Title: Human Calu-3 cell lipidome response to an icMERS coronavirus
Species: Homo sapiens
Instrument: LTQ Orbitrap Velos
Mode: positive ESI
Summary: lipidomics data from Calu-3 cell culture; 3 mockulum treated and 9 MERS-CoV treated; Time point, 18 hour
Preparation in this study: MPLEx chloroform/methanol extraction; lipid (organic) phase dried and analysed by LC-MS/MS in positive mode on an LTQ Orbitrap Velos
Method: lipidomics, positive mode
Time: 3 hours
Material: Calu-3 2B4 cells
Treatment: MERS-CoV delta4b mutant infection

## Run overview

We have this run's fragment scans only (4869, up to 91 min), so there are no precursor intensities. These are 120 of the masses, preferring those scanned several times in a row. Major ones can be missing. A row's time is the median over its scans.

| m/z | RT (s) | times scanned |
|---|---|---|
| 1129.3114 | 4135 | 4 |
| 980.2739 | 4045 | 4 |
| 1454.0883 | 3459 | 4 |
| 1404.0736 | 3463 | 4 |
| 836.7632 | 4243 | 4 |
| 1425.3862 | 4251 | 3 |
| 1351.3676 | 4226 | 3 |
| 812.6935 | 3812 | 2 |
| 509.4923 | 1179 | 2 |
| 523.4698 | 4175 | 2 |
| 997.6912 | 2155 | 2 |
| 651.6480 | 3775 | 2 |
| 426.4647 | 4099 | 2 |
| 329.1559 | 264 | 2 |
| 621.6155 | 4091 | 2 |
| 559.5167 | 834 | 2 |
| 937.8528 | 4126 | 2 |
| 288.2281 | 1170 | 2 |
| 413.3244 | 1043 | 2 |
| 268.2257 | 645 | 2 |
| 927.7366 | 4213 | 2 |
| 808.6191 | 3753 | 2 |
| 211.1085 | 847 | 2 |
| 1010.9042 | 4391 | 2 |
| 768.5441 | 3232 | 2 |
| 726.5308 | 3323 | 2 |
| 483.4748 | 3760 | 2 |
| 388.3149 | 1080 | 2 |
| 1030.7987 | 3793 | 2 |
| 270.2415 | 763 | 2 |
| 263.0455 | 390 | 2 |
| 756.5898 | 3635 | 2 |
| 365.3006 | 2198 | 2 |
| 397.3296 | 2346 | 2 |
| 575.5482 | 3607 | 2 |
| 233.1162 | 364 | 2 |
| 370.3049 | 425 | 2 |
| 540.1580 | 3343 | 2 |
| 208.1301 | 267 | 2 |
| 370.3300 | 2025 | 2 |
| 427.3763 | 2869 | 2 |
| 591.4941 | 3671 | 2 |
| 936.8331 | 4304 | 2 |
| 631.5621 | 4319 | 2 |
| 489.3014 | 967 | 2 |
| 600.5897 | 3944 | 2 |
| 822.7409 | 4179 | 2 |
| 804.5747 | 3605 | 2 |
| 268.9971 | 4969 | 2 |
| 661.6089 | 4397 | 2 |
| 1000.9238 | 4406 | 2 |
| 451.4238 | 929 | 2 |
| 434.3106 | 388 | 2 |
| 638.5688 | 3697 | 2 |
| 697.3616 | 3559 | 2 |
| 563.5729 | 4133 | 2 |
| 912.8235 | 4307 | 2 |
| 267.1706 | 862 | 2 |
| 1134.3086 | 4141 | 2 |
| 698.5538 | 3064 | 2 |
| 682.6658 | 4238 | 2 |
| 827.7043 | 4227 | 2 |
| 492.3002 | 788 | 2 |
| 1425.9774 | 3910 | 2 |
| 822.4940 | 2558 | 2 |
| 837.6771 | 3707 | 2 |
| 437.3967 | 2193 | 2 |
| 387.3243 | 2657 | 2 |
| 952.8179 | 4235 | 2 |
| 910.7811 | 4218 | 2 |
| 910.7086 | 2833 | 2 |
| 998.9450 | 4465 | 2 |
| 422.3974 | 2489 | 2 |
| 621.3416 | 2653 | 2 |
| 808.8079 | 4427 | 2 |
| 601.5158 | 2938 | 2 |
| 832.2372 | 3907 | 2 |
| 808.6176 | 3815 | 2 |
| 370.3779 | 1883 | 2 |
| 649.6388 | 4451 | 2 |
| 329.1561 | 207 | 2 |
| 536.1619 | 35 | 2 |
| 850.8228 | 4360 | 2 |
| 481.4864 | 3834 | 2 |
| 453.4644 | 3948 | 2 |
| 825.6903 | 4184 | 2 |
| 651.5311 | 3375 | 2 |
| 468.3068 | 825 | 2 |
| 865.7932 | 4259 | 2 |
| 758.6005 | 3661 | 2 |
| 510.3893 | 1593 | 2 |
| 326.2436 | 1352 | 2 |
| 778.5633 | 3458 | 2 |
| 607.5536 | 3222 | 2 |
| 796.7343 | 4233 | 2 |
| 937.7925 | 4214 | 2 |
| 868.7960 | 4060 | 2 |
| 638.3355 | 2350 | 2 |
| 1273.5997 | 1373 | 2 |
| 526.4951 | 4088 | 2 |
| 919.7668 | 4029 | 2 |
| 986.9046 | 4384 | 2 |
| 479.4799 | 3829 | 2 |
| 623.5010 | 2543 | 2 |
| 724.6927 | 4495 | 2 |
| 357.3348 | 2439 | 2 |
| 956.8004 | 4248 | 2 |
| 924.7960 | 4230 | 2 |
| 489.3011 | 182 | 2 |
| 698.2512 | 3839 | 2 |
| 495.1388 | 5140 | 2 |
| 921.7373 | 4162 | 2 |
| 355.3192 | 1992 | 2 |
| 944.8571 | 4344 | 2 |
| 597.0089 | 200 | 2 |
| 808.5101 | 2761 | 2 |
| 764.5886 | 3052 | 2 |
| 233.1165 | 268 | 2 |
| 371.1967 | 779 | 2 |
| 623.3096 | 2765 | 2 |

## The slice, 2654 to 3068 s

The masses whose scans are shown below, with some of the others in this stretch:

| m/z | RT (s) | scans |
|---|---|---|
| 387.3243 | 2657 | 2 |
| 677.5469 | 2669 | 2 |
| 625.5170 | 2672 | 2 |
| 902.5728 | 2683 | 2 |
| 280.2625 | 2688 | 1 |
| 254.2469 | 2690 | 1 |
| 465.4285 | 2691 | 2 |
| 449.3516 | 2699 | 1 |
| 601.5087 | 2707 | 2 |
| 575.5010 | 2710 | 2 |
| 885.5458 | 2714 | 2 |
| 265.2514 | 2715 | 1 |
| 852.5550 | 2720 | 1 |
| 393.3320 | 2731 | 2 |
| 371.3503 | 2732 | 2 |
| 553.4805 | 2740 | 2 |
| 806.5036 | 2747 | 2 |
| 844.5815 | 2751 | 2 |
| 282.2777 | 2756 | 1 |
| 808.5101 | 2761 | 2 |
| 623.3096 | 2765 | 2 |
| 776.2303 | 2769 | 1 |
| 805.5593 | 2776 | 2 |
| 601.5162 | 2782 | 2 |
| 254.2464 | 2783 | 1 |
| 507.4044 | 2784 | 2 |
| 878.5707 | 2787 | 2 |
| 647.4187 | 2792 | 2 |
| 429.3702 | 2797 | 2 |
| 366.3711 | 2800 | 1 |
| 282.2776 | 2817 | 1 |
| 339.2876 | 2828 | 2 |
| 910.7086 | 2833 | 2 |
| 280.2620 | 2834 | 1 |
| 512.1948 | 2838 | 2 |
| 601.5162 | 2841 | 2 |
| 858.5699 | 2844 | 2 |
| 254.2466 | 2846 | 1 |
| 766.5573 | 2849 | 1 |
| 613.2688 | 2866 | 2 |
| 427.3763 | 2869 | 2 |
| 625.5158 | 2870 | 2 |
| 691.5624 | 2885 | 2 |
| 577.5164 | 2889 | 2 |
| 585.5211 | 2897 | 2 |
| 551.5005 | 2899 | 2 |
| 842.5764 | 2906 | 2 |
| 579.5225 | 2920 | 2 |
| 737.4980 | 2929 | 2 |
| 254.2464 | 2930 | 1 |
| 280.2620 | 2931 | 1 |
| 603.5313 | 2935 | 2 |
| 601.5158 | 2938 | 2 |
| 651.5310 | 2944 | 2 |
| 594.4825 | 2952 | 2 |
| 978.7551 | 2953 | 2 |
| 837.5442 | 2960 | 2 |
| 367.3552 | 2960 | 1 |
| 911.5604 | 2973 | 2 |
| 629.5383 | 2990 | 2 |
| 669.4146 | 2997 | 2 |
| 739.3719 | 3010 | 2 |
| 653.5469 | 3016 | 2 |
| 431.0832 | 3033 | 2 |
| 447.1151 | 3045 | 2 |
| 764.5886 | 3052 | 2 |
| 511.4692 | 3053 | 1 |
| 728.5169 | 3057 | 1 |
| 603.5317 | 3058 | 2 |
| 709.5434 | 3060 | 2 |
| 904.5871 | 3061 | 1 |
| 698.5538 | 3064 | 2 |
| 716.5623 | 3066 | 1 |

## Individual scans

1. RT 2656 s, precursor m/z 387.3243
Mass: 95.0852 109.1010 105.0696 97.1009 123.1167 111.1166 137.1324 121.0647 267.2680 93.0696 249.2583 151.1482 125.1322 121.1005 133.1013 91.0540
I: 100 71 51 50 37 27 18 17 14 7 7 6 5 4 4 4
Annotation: The ion is C26H43O2+.
Peaks: 91.0540 C7H7+; 93.0696 C7H9+; 95.0852 C7H11+; 97.1009 C7H13+; 105.0696 C8H9+; 109.1010 C8H13+; 111.1166 C8H15+; 121.0647 C8H9O+; 121.1005 C9H13+; 123.1167 C9H15+; 125.1322 C9H17+; 133.1013 C10H13+; 137.1324 C10H17+; 151.1482 C11H19+; 249.2583 C18H33+; 267.2680 C18H35O+
Possible structures for C26H42O2 [M+H]+ (probability): 2-phenylethenyl octadecanoate, CCCCCCCCCCCCCCCCCC(=O)OC=Cc1ccccc1 0.39; 1-Phenyl-1,3-eicosanedione, CCCCCCCCCCCCCCCCCC(=O)CC(=O)c1ccccc1 0.13; (4-ethenylphenyl) octadecanoate, C=Cc1ccc(OC(=O)CCCCCCCCCCCCCCCCC)cc1 0.07; something else 0.41

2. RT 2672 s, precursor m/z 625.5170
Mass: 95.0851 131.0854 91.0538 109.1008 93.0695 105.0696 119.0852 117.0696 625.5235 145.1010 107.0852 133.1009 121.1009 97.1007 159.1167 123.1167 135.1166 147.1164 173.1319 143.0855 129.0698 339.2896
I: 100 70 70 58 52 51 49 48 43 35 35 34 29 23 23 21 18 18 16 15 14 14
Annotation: Likely formula C41H70O5 ([M+H-H2O]+, ion C41H69O4+).
Peaks: 91.0538 C7H7+; 93.0695 C7H9+; 95.0851 C7H11+; 97.1007 C7H13+; 105.0696 C8H9+; 107.0852 C8H11+; 109.1008 C8H13+; 117.0696 C9H9+; 119.0852 C9H11+; 121.1009 C9H13+; 123.1167 C9H15+; 129.0698 C10H9+; 131.0854 C10H11+; 133.1009 C10H13+; 135.1166 C10H15+; 143.0855 C11H11+; 145.1010 C11H13+; 147.1164 C11H15+; 159.1167 C12H15+; 173.1319 C13H17+; 339.2896 C21H39O3+; 625.5235 C41H69O4+ (precursor)

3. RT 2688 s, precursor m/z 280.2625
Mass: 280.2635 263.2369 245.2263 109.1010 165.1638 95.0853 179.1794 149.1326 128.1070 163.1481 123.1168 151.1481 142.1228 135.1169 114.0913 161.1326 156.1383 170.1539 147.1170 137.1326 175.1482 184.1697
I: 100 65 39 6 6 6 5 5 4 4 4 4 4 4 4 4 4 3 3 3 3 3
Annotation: The ion is C18H34NO+.
Peaks: 95.0853 C7H11+; 109.1010 C8H13+; 114.0913 C6H12NO+; 123.1168 C9H15+; 128.1070 C7H14NO+; 135.1169 C10H15+; 137.1326 C10H17+; 142.1228 C8H16NO+; 147.1170 C11H15+; 149.1326 C11H17+; 151.1481 C11H19+; 156.1383 C9H18NO+; 163.1481 C12H19+; 165.1638 C12H21+; 170.1539 C10H20NO+; 179.1794 C13H23+; 184.1697 C11H22NO+ (loss of C7H12); 245.2263 C18H29+ (loss of H2O + NH3); 263.2369 C18H31O+ (loss of NH3); 280.2635 C18H34NO+ (precursor)

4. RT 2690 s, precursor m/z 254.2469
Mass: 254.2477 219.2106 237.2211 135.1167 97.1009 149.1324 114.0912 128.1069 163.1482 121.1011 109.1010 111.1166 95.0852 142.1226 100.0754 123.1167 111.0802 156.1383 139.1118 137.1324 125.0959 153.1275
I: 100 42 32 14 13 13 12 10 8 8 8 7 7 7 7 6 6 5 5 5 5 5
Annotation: Likely formula C16H31NO ([M+H]+, ion C16H32NO+). Class: Fatty Acyls.
Peaks: 95.0852 C7H11+; 97.1009 C7H13+; 100.0754 C5H10NO+; 109.1010 C8H13+; 111.0802 C7H11O+; 111.1166 C8H15+; 114.0912 C6H12NO+; 121.1011 C9H13+; 123.1167 C9H15+; 125.0959 C8H13O+; 128.1069 C7H14NO+; 135.1167 C10H15+; 137.1324 C10H17+; 139.1118 C9H15O+; 142.1226 C8H16NO+; 153.1275 C10H17O+; 156.1383 C9H18NO+ (loss of C7H14); 219.2106 C16H27+ (loss of H2O + NH3); 237.2211 C16H29O+ (loss of NH3); 254.2477 C16H32NO+ (precursor)

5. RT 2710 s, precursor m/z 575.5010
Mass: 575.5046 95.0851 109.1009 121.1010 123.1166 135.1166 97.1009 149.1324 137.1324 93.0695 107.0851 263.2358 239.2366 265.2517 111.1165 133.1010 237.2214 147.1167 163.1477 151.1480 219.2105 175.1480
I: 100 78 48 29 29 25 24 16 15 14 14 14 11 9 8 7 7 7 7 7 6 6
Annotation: The ion is C37H67O4+.
Peaks: 93.0695 C7H9+; 95.0851 C7H11+; 97.1009 C7H13+; 107.0851 C8H11+; 109.1009 C8H13+; 111.1165 C8H15+; 121.1010 C9H13+; 123.1166 C9H15+; 133.1010 C10H13+; 135.1166 C10H15+; 137.1324 C10H17+; 147.1167 C11H15+; 149.1324 C11H17+; 151.1480 C11H19+; 163.1477 C12H19+; 175.1480 C13H19+; 219.2105 C16H27+; 237.2214 C16H29O+; 239.2366 C16H31O+; 263.2358 C18H31O+; 265.2517 C18H33O+; 575.5046 C37H67O4+ (precursor)

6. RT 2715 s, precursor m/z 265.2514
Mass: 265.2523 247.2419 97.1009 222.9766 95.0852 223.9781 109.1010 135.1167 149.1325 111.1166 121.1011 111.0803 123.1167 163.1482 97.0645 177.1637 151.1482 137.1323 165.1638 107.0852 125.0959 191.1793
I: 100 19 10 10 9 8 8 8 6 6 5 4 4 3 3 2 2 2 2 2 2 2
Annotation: The ion is C18H33O+.
Peaks: 95.0852 C7H11+; 97.0645 C6H9O+; 97.1009 C7H13+; 107.0852 C8H11+; 109.1010 C8H13+; 111.0803 C7H11O+; 111.1166 C8H15+; 121.1011 C9H13+; 123.1167 C9H15+; 125.0959 C8H13O+; 135.1167 C10H15+; 137.1323 C10H17+; 149.1325 C11H17+; 151.1482 C11H19+; 163.1482 C12H19+; 165.1638 C12H21+; 177.1637 C13H21+ (loss of C5H12O); 191.1793 C14H23+ (loss of C4H10O); 247.2419 C18H31+ (loss of H2O); 265.2523 C18H33O+ (precursor)

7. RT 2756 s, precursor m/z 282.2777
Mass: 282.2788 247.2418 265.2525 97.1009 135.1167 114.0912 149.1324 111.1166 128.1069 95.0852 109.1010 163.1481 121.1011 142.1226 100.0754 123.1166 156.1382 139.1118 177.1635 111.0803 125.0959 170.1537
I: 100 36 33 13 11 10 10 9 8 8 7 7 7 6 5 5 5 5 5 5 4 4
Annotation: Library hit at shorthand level: FA 18:1 amide | C18H35NO | [M+H]+. The chain is known only by its carbons and double bonds.
Peaks: 95.0852 C7H11+; 97.1009 C7H13+; 100.0754 C5H10NO+; 109.1010 C8H13+; 111.0803 C7H11O+; 111.1166 C8H15+; 114.0912 C6H12NO+; 121.1011 C9H13+; 123.1166 C9H15+; 125.0959 C8H13O+; 128.1069 C7H14NO+; 135.1167 C10H15+; 139.1118 C9H15O+; 142.1226 C8H16NO+; 149.1324 C11H17+; 156.1382 C9H18NO+; 170.1537 C10H20NO+; 247.2418 C18H31+ (loss of H2O + NH3); 265.2525 C18H33O+ (loss of NH3); 282.2788 C18H36NO+ (precursor)

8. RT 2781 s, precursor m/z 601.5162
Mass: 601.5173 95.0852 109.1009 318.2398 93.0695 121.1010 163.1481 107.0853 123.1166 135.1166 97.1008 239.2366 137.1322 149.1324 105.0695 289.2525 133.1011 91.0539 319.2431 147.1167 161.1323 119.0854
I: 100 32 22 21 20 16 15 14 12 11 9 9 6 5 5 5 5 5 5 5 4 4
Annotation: Likely formula C39H70O5 ([M+H-H2O]+, ion C39H69O4+). Class: Glycerolipids.
Peaks: 91.0539 C7H7+; 93.0695 C7H9+; 95.0852 C7H11+; 97.1008 C7H13+; 105.0695 C8H9+; 107.0853 C8H11+; 109.1009 C8H13+; 119.0854 C9H11+; 121.1010 C9H13+; 123.1166 C9H15+; 133.1011 C10H13+; 135.1166 C10H15+; 137.1322 C10H17+; 147.1167 C11H15+; 149.1324 C11H17+; 161.1323 C12H17+; 163.1481 C12H19+; 239.2366 C16H31O+; 289.2525 C20H33O+; 601.5173 C39H69O4+ (precursor)

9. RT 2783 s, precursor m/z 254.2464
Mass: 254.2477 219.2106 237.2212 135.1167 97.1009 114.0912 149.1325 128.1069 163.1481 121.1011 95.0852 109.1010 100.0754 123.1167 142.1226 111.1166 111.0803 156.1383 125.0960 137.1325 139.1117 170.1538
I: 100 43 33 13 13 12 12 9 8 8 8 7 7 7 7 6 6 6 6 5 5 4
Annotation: Likely formula C16H31NO ([M+H]+, ion C16H32NO+). Class: Fatty Acyls.
Peaks: 95.0852 C7H11+; 97.1009 C7H13+; 100.0754 C5H10NO+; 109.1010 C8H13+; 111.0803 C7H11O+; 111.1166 C8H15+; 114.0912 C6H12NO+; 121.1011 C9H13+; 123.1167 C9H15+; 125.0960 C8H13O+; 128.1069 C7H14NO+; 135.1167 C10H15+; 137.1325 C10H17+; 139.1117 C9H15O+; 142.1226 C8H16NO+; 156.1383 C9H18NO+ (loss of C7H14); 170.1538 C10H20NO+ (loss of C6H12); 219.2106 C16H27+ (loss of H2O + NH3); 237.2212 C16H29O+ (loss of NH3); 254.2477 C16H32NO+ (precursor)

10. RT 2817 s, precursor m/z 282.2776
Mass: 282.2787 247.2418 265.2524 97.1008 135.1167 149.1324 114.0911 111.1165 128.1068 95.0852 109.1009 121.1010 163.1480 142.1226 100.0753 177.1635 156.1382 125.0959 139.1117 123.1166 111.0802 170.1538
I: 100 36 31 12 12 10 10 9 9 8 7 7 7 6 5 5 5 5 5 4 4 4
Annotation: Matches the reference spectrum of FA 18:1 amide: C18H35NO, ion [M+H]+. The chain is known only by its carbons and double bonds.
Peaks: 95.0852 C7H11+; 97.1008 C7H13+; 100.0753 C5H10NO+; 109.1009 C8H13+; 111.0802 C7H11O+; 111.1165 C8H15+; 114.0911 C6H12NO+; 121.1010 C9H13+; 123.1166 C9H15+; 125.0959 C8H13O+; 128.1068 C7H14NO+; 135.1167 C10H15+; 139.1117 C9H15O+; 142.1226 C8H16NO+; 149.1324 C11H17+; 156.1382 C9H18NO+; 170.1538 C10H20NO+; 247.2418 C18H31+ (loss of H2O + NH3); 265.2524 C18H33O+ (loss of NH3); 282.2787 C18H36NO+ (precursor)

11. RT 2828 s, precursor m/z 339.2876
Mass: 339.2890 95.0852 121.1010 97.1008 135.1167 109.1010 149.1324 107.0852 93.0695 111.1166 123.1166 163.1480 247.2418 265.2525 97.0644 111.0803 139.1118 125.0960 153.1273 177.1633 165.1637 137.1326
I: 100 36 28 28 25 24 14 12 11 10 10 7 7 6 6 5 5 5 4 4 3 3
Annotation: The ion is C21H39O3+.
Peaks: 93.0695 C7H9+; 95.0852 C7H11+; 97.0644 C6H9O+; 97.1008 C7H13+; 107.0852 C8H11+; 109.1010 C8H13+; 111.0803 C7H11O+; 111.1166 C8H15+; 121.1010 C9H13+; 123.1166 C9H15+; 125.0960 C8H13O+; 135.1167 C10H15+; 137.1326 C10H17+; 139.1118 C9H15O+; 149.1324 C11H17+; 153.1273 C10H17O+; 163.1480 C12H19+; 165.1637 C12H21+; 177.1633 C13H21+; 247.2418 C18H31+ (loss of C3H8O3); 265.2525 C18H33O+ (loss of C3H6O2); 339.2890 C21H39O3+ (precursor)

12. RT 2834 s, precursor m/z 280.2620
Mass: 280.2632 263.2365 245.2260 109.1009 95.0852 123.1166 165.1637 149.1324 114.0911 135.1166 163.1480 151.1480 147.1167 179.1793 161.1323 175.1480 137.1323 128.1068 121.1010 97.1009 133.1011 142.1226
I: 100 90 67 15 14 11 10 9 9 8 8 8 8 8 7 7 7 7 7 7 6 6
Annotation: The ion is C18H34NO+.
Peaks: 95.0852 C7H11+; 97.1009 C7H13+; 109.1009 C8H13+; 114.0911 C6H12NO+; 121.1010 C9H13+; 123.1166 C9H15+; 128.1068 C7H14NO+; 133.1011 C10H13+; 135.1166 C10H15+; 137.1323 C10H17+; 142.1226 C8H16NO+; 147.1167 C11H15+; 149.1324 C11H17+; 151.1480 C11H19+; 163.1480 C12H19+; 165.1637 C12H21+; 179.1793 C13H23+; 245.2260 C18H29+ (loss of H2O + NH3); 263.2365 C18H31O+ (loss of NH3); 280.2632 C18H34NO+ (precursor)

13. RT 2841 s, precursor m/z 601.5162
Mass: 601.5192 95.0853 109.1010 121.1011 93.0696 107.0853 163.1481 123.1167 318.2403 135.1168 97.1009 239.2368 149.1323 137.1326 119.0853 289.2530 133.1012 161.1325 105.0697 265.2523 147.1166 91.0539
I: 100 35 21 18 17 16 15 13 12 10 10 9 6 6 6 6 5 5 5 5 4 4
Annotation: Likely formula C39H70O5 ([M+H-H2O]+, ion C39H69O4+).
Peaks: 91.0539 C7H7+; 93.0696 C7H9+; 95.0853 C7H11+; 97.1009 C7H13+; 105.0697 C8H9+; 107.0853 C8H11+; 109.1010 C8H13+; 119.0853 C9H11+; 121.1011 C9H13+; 123.1167 C9H15+; 133.1012 C10H13+; 135.1168 C10H15+; 137.1326 C10H17+; 147.1166 C11H15+; 149.1323 C11H17+; 161.1325 C12H17+; 163.1481 C12H19+; 239.2368 C16H31O+; 265.2523 C18H33O+; 289.2530 C20H33O+; 601.5192 C39H69O4+ (precursor)

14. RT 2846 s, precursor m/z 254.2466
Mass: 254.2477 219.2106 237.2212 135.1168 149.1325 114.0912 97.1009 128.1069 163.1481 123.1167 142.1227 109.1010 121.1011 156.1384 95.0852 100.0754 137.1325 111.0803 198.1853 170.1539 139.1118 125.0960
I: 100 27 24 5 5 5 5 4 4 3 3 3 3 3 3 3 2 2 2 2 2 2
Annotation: Likely formula C16H31NO ([M+H]+, ion C16H32NO+).
Peaks: 95.0852 C7H11+; 97.1009 C7H13+; 100.0754 C5H10NO+; 109.1010 C8H13+; 111.0803 C7H11O+; 114.0912 C6H12NO+; 121.1011 C9H13+; 123.1167 C9H15+; 125.0960 C8H13O+; 128.1069 C7H14NO+; 135.1168 C10H15+; 137.1325 C10H17+; 139.1118 C9H15O+; 142.1227 C8H16NO+; 156.1384 C9H18NO+ (loss of C7H14); 170.1539 C10H20NO+ (loss of C6H12); 198.1853 C12H24NO+ (loss of C4H8); 219.2106 C16H27+ (loss of H2O + NH3); 237.2212 C16H29O+ (loss of NH3); 254.2477 C16H32NO+ (precursor)

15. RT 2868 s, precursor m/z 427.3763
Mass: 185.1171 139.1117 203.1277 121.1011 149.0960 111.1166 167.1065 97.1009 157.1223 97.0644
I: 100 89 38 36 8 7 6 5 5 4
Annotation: Likely formula C26H50O4 ([M+H]+, ion C26H51O4+).
Peaks: 97.0644 C6H9O+; 97.1009 C7H13+; 111.1166 C8H15+; 121.1011 C9H13+; 139.1117 C9H15O+; 149.0960 C10H13O+; 157.1223 C9H17O2+; 167.1065 C10H15O2+; 185.1171 C10H17O3+; 203.1277 C10H19O4+
Possible structures for C26H50O4 [M+H]+ (probability): bis (2ethylhexyl) sebacate, CCCCC(CC)COC(=O)CCCCCCCCC(=O)OCC(CC)CCCC 0.23; Dioctyl sebacate, CCCCCCCCOC(=O)CCCCCCCCC(=O)OCCCCCCCC 0.09; 10-O-(2-ethylhexyl) 1-O-octyl decanedioate, CCCCCCCCOC(=O)CCCCCCCCC(=O)OCC(CC)CCCC 0.05; bis(6-methylheptyl) decanedioate, CC(C)CCCCCOC(=O)CCCCCCCCC(=O)OCCCCCC(C)C 0.04; something else 0.59

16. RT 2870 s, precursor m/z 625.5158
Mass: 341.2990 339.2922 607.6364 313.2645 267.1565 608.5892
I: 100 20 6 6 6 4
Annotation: The ion is C41H69O4+. This scan alone may not settle the call. Much of the strong signal is not assigned to this ion.

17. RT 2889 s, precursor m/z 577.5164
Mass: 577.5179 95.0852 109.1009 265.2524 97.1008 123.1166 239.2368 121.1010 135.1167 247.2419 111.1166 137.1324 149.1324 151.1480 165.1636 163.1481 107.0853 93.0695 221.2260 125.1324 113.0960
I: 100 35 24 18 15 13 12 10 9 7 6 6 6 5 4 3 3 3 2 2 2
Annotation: The ion is C37H69O4+.
Peaks: 93.0695 C7H9+; 95.0852 C7H11+; 97.1008 C7H13+; 107.0853 C8H11+; 109.1009 C8H13+; 111.1166 C8H15+; 113.0960 C7H13O+; 121.1010 C9H13+; 123.1166 C9H15+; 125.1324 C9H17+; 135.1167 C10H15+; 137.1324 C10H17+; 149.1324 C11H17+; 151.1480 C11H19+; 163.1481 C12H19+; 165.1636 C12H21+; 221.2260 C16H29+; 239.2368 C16H31O+; 247.2419 C18H31+; 265.2524 C18H33O+; 577.5179 C37H69O4+ (precursor)

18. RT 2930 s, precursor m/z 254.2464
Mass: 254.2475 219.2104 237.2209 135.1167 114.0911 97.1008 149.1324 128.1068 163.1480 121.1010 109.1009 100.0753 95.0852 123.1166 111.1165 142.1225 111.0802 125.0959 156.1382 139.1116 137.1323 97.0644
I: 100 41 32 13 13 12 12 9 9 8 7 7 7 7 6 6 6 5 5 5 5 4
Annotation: Likely formula C16H31NO ([M+H]+, ion C16H32NO+).
Peaks: 95.0852 C7H11+; 97.0644 C6H9O+; 97.1008 C7H13+; 100.0753 C5H10NO+; 109.1009 C8H13+; 111.0802 C7H11O+; 111.1165 C8H15+; 114.0911 C6H12NO+; 121.1010 C9H13+; 123.1166 C9H15+; 125.0959 C8H13O+; 128.1068 C7H14NO+; 135.1167 C10H15+; 137.1323 C10H17+; 139.1116 C9H15O+; 142.1225 C8H16NO+; 156.1382 C9H18NO+ (loss of C7H14); 219.2104 C16H27+ (loss of H2O + NH3); 237.2209 C16H29O+ (loss of NH3); 254.2475 C16H32NO+ (precursor)

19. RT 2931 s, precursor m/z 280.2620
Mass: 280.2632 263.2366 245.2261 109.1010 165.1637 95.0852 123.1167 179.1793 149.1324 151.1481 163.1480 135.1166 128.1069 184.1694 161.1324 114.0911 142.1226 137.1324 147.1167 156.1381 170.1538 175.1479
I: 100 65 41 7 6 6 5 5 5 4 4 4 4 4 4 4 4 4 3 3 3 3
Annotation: The ion is C18H34NO+.
Peaks: 95.0852 C7H11+; 109.1010 C8H13+; 114.0911 C6H12NO+; 123.1167 C9H15+; 128.1069 C7H14NO+; 135.1166 C10H15+; 137.1324 C10H17+; 142.1226 C8H16NO+; 147.1167 C11H15+; 149.1324 C11H17+; 151.1481 C11H19+; 156.1381 C9H18NO+; 163.1480 C12H19+; 165.1637 C12H21+; 170.1538 C10H20NO+; 179.1793 C13H23+; 184.1694 C11H22NO+ (loss of C7H12); 245.2261 C18H29+ (loss of H2O + NH3); 263.2366 C18H31O+ (loss of NH3); 280.2632 C18H34NO+ (precursor)

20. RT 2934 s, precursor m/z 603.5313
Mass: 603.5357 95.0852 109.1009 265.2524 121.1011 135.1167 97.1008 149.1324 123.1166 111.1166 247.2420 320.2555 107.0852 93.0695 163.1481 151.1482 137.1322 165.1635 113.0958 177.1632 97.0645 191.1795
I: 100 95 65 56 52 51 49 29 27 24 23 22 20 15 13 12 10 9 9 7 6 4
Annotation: Likely formula C39H72O5 ([M+H-H2O]+, ion C39H71O4+). Class: Glycerolipids.
Peaks: 93.0695 C7H9+; 95.0852 C7H11+; 97.0645 C6H9O+; 97.1008 C7H13+; 107.0852 C8H11+; 109.1009 C8H13+; 111.1166 C8H15+; 113.0958 C7H13O+; 121.1011 C9H13+; 123.1166 C9H15+; 135.1167 C10H15+; 137.1322 C10H17+; 149.1324 C11H17+; 151.1482 C11H19+; 163.1481 C12H19+; 165.1635 C12H21+; 177.1632 C13H21+; 191.1795 C14H23+; 247.2420 C18H31+; 265.2524 C18H33O+; 603.5357 C39H71O4+ (precursor)

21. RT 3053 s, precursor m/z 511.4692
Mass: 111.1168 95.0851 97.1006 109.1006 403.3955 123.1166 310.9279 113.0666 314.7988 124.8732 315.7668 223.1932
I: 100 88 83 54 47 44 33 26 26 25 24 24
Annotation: Ion formula probably C32H63O4+.
Peaks: 95.0851 C7H11+; 97.1006 C7H13+; 109.1006 C8H13+; 111.1168 C8H15+; 123.1166 C9H15+

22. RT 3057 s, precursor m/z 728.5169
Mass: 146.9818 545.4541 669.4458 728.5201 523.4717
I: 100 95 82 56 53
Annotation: Likely formula C38H76NO8P ([M+Na]+, ion C38H76NNaO8P+). Class: Glycerophospholipids.
Peaks: 146.9818 C2H5NaO4P+; 669.4458 C35H67NaO8P+ (loss of C3H9N); 728.5201 C38H76NNaO8P+ (precursor)

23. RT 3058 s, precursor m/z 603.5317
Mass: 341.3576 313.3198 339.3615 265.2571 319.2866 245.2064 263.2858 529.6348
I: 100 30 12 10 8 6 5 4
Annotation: The ion is C39H71O4+. This scan alone may not settle the call. Much of the strong signal is not assigned to this ion.

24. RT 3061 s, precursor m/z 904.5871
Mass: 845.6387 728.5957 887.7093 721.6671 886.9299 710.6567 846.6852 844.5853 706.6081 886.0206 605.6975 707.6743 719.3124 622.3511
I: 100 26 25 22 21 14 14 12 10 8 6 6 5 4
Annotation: Ion formula probably C47H87NO13P+. Much of the strong signal is not assigned to this ion.

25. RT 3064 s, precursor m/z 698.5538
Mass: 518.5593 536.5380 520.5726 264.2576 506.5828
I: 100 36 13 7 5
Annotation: The ion is C40H76NO8+. This scan alone may not settle the call.

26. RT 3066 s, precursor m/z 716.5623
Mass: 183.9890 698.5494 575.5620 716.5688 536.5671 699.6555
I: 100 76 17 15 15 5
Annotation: Ion formula probably C40H78NO9+. This scan alone may not settle the call.

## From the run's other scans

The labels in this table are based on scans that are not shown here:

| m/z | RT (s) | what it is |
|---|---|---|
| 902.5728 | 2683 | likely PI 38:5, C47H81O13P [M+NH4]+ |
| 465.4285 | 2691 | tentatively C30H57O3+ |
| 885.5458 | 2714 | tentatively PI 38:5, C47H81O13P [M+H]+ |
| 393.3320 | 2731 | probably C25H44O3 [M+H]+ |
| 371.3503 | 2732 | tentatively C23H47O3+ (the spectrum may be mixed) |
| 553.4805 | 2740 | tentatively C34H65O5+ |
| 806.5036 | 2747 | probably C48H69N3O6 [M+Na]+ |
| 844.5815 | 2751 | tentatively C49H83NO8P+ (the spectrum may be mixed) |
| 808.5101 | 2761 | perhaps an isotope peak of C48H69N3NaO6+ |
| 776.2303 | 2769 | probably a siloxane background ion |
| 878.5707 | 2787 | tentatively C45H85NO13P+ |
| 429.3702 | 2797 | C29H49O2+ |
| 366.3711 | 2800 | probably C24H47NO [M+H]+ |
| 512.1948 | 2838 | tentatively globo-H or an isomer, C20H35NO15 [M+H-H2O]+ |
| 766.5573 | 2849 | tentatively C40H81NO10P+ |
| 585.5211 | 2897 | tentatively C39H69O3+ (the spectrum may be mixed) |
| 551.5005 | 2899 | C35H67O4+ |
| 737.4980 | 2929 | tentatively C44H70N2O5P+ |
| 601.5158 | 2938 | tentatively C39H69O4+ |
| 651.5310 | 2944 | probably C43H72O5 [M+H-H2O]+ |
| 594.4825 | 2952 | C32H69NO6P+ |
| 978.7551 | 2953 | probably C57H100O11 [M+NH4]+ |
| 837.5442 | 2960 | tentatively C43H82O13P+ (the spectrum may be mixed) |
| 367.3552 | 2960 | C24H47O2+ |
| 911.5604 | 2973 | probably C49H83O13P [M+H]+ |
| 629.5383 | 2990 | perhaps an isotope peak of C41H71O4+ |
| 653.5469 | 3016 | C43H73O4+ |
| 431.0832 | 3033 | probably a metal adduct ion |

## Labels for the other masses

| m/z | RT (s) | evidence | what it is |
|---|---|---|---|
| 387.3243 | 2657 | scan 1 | C26H43O2+ |
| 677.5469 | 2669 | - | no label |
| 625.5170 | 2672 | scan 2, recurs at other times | probably C41H70O5 [M+H-H2O]+ (perhaps background, or a peak's tail) |
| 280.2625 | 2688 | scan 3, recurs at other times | C18H34NO+ (perhaps background, or a peak's tail) |
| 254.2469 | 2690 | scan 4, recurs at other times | probably C16H31NO [M+H]+ (perhaps background, or a peak's tail) |
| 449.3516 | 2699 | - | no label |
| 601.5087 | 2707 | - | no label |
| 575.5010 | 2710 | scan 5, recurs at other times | C37H67O4+ (perhaps background, or a peak's tail) |
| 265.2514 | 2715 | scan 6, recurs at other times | C18H33O+ (perhaps background, or a peak's tail) |
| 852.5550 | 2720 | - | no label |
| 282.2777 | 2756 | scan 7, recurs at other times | putatively FA 18:1 amide, C18H35NO [M+H]+, usually a lab contaminant (perhaps background, or a peak's tail) |
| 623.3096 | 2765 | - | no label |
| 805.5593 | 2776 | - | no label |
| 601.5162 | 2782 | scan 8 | probably C39H70O5 [M+H-H2O]+ |
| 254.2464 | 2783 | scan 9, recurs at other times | probably C16H31NO [M+H]+ (perhaps background, or a peak's tail) |
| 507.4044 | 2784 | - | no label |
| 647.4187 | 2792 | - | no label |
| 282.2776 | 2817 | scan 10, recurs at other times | putatively FA 18:1 amide, C18H35NO [M+H]+, usually a lab contaminant (perhaps background, or a peak's tail) |
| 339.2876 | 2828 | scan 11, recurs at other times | C21H39O3+ (perhaps background, or a peak's tail) |
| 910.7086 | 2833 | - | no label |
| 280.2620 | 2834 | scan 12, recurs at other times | C18H34NO+ (perhaps background, or a peak's tail) |
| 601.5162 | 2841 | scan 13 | probably C39H70O5 [M+H-H2O]+ |
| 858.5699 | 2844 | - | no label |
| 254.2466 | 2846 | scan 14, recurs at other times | probably C16H31NO [M+H]+ (perhaps background, or a peak's tail) |
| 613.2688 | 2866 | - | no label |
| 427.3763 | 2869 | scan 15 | probably C26H50O4 [M+H]+ |
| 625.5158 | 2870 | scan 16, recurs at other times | probably C41H69O4+ (the spectrum may be mixed) (perhaps background, or a peak's tail) |
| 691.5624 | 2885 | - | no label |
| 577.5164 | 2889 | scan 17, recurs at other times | C37H69O4+ (perhaps background, or a peak's tail) |
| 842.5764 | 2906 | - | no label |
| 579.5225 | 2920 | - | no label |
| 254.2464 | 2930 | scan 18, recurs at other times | probably C16H31NO [M+H]+ (perhaps background, or a peak's tail) |
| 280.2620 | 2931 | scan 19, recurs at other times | C18H34NO+ (perhaps background, or a peak's tail) |
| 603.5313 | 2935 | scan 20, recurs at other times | probably C39H72O5 [M+H-H2O]+ (perhaps background, or a peak's tail) |
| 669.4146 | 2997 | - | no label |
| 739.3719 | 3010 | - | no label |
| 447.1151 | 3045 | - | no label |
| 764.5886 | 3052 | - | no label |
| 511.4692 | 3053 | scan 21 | tentatively C32H63O4+ |
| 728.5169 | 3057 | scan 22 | probably C38H76NO8P [M+Na]+ |
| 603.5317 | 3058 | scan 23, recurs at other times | probably C39H71O4+ (the spectrum may be mixed) (perhaps background, or a peak's tail) |
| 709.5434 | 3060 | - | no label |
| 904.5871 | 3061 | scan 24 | tentatively C47H87NO13P+ (the spectrum may be mixed) |
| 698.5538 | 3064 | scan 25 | probably C40H76NO8+ |
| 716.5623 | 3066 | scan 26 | tentatively C40H78NO9+ |